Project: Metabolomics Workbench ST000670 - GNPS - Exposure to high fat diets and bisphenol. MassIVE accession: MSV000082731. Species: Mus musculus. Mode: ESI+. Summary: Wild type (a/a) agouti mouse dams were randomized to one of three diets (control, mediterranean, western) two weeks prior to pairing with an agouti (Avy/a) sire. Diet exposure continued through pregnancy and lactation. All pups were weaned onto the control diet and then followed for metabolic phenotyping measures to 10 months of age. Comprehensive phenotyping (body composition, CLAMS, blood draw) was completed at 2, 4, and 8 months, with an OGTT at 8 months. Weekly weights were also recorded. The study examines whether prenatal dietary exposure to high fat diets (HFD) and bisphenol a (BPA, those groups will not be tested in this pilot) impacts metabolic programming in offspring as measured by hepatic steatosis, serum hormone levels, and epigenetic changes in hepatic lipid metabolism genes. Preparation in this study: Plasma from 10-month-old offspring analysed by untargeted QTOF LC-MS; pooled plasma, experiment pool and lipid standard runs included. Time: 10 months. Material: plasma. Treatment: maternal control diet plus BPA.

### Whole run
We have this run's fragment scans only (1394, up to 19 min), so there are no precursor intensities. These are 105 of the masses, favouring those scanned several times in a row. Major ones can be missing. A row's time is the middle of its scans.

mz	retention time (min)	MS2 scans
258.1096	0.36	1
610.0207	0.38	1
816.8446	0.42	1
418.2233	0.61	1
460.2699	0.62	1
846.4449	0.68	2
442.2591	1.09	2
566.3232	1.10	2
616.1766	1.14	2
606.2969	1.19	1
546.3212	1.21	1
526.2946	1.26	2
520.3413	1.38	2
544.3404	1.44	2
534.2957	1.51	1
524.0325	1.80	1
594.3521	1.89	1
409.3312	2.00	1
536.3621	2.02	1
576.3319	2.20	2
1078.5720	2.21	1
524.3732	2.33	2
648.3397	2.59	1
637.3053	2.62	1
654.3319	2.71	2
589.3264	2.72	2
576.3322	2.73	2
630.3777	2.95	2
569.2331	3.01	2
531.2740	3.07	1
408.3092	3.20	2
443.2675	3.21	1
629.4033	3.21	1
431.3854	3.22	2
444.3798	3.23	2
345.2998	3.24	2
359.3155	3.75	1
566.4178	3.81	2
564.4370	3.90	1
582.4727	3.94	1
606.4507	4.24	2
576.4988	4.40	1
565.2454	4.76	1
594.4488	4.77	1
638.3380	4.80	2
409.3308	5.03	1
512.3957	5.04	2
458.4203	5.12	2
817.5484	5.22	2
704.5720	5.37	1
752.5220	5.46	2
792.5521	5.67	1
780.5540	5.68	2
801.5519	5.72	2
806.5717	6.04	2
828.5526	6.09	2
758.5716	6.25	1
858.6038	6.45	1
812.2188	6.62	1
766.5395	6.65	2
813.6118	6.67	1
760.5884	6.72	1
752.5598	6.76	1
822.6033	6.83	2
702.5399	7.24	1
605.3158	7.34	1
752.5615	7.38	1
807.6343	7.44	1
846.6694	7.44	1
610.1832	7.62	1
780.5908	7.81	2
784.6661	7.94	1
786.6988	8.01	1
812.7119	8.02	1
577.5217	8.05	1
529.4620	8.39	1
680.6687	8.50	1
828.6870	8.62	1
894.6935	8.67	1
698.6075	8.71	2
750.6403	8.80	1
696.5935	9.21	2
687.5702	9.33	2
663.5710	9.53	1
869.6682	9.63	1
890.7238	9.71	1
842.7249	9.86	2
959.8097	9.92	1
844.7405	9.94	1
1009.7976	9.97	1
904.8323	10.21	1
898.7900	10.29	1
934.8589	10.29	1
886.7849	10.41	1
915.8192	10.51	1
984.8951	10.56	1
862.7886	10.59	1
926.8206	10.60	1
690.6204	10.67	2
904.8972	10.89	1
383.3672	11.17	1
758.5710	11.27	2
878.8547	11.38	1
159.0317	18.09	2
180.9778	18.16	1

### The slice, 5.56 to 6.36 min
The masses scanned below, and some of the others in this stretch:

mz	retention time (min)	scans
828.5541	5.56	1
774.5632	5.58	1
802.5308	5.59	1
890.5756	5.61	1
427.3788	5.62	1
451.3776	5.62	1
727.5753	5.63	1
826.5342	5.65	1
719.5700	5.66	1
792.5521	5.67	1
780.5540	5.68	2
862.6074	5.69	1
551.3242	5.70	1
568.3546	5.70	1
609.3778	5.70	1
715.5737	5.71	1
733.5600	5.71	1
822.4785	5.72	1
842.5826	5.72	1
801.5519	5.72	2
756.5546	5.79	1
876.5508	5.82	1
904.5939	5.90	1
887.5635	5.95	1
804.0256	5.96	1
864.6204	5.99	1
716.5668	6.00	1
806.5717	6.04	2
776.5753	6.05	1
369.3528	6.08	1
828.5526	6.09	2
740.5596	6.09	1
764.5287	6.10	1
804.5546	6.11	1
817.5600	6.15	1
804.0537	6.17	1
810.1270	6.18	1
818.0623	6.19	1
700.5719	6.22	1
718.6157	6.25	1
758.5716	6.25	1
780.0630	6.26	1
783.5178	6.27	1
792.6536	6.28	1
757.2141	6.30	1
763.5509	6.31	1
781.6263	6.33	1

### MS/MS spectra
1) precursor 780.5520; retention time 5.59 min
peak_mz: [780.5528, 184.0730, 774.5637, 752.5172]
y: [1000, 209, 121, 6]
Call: Ion C44H79NO8P+, likely [M+H]+ of C44H78NO8P; structure open. Estimated probability 0.81. Likely class: Glycerophospholipids.

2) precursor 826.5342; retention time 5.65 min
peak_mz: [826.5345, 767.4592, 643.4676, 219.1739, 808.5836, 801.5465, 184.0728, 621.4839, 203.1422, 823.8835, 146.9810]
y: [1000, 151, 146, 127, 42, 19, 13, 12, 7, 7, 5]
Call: Ion C46H78NNaO8P+, likely [M+Na]+ of C46H78NO8P; structure open. Estimated probability 0.95. Likely class: Glycerophospholipids.

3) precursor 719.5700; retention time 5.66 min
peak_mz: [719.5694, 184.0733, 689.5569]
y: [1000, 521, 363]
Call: Neutral losses: CH2O to 689.5569. Ion C39H80N2O7P+, likely [M+H]+ of C39H79N2O7P; structure open. Estimated probability 0.83.

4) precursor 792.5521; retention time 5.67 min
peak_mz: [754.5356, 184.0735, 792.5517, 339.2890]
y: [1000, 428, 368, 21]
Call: Assigned product ions: 754.5356 C42H77NO8P+, 184.0735 C5H15NO4P+. Ion C45H79NO8P+, likely [M+H]+ of C45H78NO8P; structure open. Estimated probability 0.81.

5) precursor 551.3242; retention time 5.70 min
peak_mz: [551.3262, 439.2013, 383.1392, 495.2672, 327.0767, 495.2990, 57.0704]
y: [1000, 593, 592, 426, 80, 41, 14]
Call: Assigned ions: 495.2672 C30H40O4P+, 439.2013 C26H32O4P+, 383.1392 C22H24O4P+, 327.0767 C18H16O4P+. Tentatively bis(2,4-ditert-butylphenyl) phenyl phosphate, CC(C)(C)c1ccc(OP(=O)(Oc2ccccc2)Oc2ccc(C(C)(C)C)cc2C(C)(C)C)c(C(C)(C)C)c1 (C34H47O4P, [M+H]+). Estimated probability 0.55. Likely class: Organic phosphoric acids and derivatives.
Possible structures for C34H47O4P [M+H]+ (probability): bis(2,4-ditert-butylphenyl) phenyl phosphate, CC(C)(C)c1ccc(OP(=O)(Oc2ccccc2)Oc2ccc(C(C)(C)C)cc2C(C)(C)C)c(C(C)(C)C)c1 55% | none of these 45%

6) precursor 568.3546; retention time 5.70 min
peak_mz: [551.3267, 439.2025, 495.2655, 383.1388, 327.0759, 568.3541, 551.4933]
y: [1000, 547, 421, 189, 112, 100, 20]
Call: Appears at about the same time as scan 5, and the two masses fit one molecule, C34H47O4P, as [M+H]+ there and [M+NH4]+ here. That would make the ion C34H51NO4P+.
Possible structures for C34H47O4P [M+NH4]+ (probability): bis(2,4-ditert-butylphenyl) phenyl phosphate, CC(C)(C)c1ccc(OP(=O)(Oc2ccccc2)Oc2ccc(C(C)(C)C)cc2C(C)(C)C)c(C(C)(C)C)c1 22% | CC(C)(C)c1ccc(OP(=O)(Oc2ccc(C(C)(C)C)cc2)Oc2ccc(C(C)(C)C)cc2C(C)(C)C)cc1 (in silico) 12% | none of these 66%

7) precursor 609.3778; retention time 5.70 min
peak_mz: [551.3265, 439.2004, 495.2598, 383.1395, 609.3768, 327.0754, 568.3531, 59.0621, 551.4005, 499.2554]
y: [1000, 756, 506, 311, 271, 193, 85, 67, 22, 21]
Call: Tentative composition C36H54N2O4P+. This ion alone may not settle the call. Estimated probability 0.81.

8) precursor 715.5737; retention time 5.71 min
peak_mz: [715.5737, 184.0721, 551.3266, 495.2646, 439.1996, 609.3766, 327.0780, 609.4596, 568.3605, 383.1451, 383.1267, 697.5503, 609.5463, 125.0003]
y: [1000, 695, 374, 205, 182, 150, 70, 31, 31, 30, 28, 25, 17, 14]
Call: [M+H]+ of SM 35:2;O2, C40H79N2O6P (rule-based lipid annotation).

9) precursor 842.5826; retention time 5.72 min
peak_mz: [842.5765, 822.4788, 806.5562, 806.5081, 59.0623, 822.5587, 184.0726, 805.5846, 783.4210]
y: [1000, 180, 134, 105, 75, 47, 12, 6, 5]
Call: Neutral losses: 2 H2O to 806.5562. Tentative composition C50H76N5O6+. This ion alone may not settle the call.

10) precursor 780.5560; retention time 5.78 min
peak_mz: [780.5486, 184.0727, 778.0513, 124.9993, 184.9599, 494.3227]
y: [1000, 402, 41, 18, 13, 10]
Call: phosphatidylcholine; PC 36:5; C44H78NO8P; [M+H]+.

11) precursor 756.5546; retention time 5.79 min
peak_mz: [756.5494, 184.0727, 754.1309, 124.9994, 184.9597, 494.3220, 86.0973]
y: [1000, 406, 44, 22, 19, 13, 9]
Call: Peaks explained: 184.0727 C5H15NO4P+, 124.9994 C2H6O4P+. Lipid: PC 34:3 (C42H78NO8P, [M+H]+).

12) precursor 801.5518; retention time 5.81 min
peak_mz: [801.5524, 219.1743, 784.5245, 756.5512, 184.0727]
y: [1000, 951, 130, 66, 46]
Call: Neutral losses: NH3 to 784.5245. Tentatively Irganox 3114, CC(C)(C)c1cc(Cn2c(=O)n(Cc3cc(C(C)(C)C)c(O)c(C(C)(C)C)c3)c(=O)n(Cc3cc(C(C)(C)C)c(O)c(C(C)(C)C)c3)c2=O)cc(C(C)(C)C)c1O (C48H69N3O6, [M+NH4]+). Estimated probability 0.64. Likely class: Benzene and substituted derivatives.
Possible structures for C48H69N3O6 [M+NH4]+ (probability): Irganox 3114, CC(C)(C)c1cc(Cn2c(=O)n(Cc3cc(C(C)(C)C)c(O)c(C(C)(C)C)c3)c(=O)n(Cc3cc(C(C)(C)C)c(O)c(C(C)(C)C)c3)c2=O)cc(C(C)(C)C)c1O 64% | none of these 36%

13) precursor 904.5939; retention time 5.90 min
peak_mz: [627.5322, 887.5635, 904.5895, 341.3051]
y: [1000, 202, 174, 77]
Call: Fragments: 887.5635 C47H84O13P+, 627.5322 C41H71O4+. Ion C47H87NO13P+, likely [M+NH4]+ of C47H83O13P; structure open. Estimated probability 0.99. Likely class: Glycerophospholipids.

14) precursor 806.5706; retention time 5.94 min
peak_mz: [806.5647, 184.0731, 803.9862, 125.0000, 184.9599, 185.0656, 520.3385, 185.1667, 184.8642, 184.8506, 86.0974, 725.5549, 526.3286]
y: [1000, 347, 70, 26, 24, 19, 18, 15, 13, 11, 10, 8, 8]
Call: Level 3: PC 38:6 | C46H80NO8P | [M+H]+.

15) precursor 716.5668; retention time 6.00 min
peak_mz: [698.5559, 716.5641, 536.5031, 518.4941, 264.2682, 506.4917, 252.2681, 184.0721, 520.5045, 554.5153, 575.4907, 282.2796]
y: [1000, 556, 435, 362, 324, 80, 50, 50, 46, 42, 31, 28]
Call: Ion C40H78NO9+, likely [M+H]+ of C40H77NO9; structure open. Estimated probability 0.99. Likely class: Sphingolipids.

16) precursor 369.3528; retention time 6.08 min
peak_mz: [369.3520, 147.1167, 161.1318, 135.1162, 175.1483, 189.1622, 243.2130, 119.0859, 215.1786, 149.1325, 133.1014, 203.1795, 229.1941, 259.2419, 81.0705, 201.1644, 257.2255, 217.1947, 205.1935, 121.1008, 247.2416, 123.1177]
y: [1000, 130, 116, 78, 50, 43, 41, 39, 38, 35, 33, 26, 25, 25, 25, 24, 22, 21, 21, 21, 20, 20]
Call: The ion is C27H45+. Estimated probability 1.00. Likely class: Steroids and steroid derivatives.

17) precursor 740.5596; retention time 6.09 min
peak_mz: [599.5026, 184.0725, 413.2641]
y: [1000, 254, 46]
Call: The ion is C42H79NO7P+. Estimated probability 0.91.

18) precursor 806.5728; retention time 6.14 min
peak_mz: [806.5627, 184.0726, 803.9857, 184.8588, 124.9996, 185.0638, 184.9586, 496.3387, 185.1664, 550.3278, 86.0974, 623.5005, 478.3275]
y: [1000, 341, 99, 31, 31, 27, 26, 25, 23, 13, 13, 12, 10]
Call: Level 3: PC 38:6 | C46H80NO8P | [M+H]+.

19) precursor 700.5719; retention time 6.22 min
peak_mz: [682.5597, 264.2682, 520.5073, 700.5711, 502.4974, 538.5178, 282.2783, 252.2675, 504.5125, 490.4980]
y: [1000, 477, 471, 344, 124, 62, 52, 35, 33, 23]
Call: hexosylceramide; HexCer 18:1;O2/16:0; C40H77NO8; [M+H]+.

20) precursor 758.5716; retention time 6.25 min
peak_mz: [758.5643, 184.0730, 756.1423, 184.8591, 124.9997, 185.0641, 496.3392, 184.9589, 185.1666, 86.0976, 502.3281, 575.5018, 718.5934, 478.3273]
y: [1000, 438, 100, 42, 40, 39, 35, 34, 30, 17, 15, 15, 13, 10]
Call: Lipid: PC 34:2 (C42H80NO8P, [M+H]+).

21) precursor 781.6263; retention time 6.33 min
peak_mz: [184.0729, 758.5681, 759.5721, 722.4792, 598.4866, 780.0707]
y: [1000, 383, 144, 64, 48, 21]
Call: Lipid SM 40:4;O2 (C45H85N2O6P, [M+H]+); chains and positions are not fixed. Estimated probability 0.92.

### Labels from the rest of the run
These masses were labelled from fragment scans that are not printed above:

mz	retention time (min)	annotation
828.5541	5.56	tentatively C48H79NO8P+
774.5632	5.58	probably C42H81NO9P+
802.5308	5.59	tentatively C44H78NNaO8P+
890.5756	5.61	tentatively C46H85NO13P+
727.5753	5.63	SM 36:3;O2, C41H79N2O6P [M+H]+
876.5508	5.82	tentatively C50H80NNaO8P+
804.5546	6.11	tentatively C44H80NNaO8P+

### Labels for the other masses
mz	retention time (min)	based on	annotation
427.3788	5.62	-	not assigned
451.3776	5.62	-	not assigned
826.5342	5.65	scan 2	probably C46H78NO8P [M+Na]+
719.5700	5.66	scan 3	probably C39H79N2O7P [M+H]+
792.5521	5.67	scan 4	probably C45H78NO8P [M+H]+
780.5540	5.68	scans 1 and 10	PC 36:5, C44H78NO8P [M+H]+
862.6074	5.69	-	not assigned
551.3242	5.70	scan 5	tentatively bis(2,4-ditert-butylphenyl) phenyl phosphate, C34H47O4P [M+H]+, usually a lab contaminant
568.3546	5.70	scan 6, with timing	probably [M+NH4]+ of the molecule that gives 551.3242 (tentatively bis(2,4-ditert-butylphenyl) phenyl phosphate), usually a lab contaminant
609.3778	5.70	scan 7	tentatively C36H54N2O4P+
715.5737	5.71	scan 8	SM 35:2;O2, C40H79N2O6P [M+H]+
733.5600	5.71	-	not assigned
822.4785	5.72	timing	probably [M+K]+ of the molecule that gives 801.5519 (tentatively Irganox 3114), usually a lab contaminant
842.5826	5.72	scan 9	tentatively C50H76N5O6+
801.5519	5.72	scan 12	tentatively Irganox 3114, C48H69N3O6 [M+NH4]+, usually a lab contaminant
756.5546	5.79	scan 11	PC 34:3, C42H78NO8P [M+H]+
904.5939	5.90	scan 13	probably C47H83O13P [M+NH4]+
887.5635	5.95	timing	probably [M+H]+ of the molecule that gives 904.5939 (C47H83O13P)
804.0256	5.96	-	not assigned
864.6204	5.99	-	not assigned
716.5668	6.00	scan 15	probably C40H77NO9 [M+H]+
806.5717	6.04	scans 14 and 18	PC 38:6, C46H80NO8P [M+H]+
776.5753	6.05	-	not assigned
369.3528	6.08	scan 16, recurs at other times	C27H45+ (perhaps background, or a peak's tail)
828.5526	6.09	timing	probably [M+Na]+ of the molecule that gives 806.5717 (PC 38:6)
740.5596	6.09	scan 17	C42H79NO7P+
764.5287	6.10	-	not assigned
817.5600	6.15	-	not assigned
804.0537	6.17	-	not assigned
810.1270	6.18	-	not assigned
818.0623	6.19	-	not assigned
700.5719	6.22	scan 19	HexCer 18:1;O2/16:0, C40H77NO8 [M+H]+
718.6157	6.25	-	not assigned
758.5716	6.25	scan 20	PC 34:2, C42H80NO8P [M+H]+
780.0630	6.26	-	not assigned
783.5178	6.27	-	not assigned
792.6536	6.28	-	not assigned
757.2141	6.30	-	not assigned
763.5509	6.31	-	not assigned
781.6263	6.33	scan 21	SM 40:4;O2, C45H85N2O6P [M+H]+

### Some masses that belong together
- At 5.70 min, 2 masses probably come from one molecule, tentatively bis(2,4-ditert-butylphenyl) phenyl phosphate (C34H47O4P), usually a lab contaminant: 551.3242 [M+H]+ and 568.3546 [M+NH4]+.
- At 5.72 min, 2 masses probably come from one molecule, tentatively Irganox 3114 (C48H69N3O6), usually a lab contaminant: 801.5519 [M+NH4]+ and 822.4785 [M+K]+.
- At 5.90 min, 2 masses probably come from one molecule, C47H83O13P: 904.5939 [M+NH4]+ and 887.5635 [M+H]+.
- At 6.04 min, 2 masses probably come from one molecule, PC 38:6 (C46H80NO8P): 806.5717 [M+H]+ and 828.5526 [M+Na]+.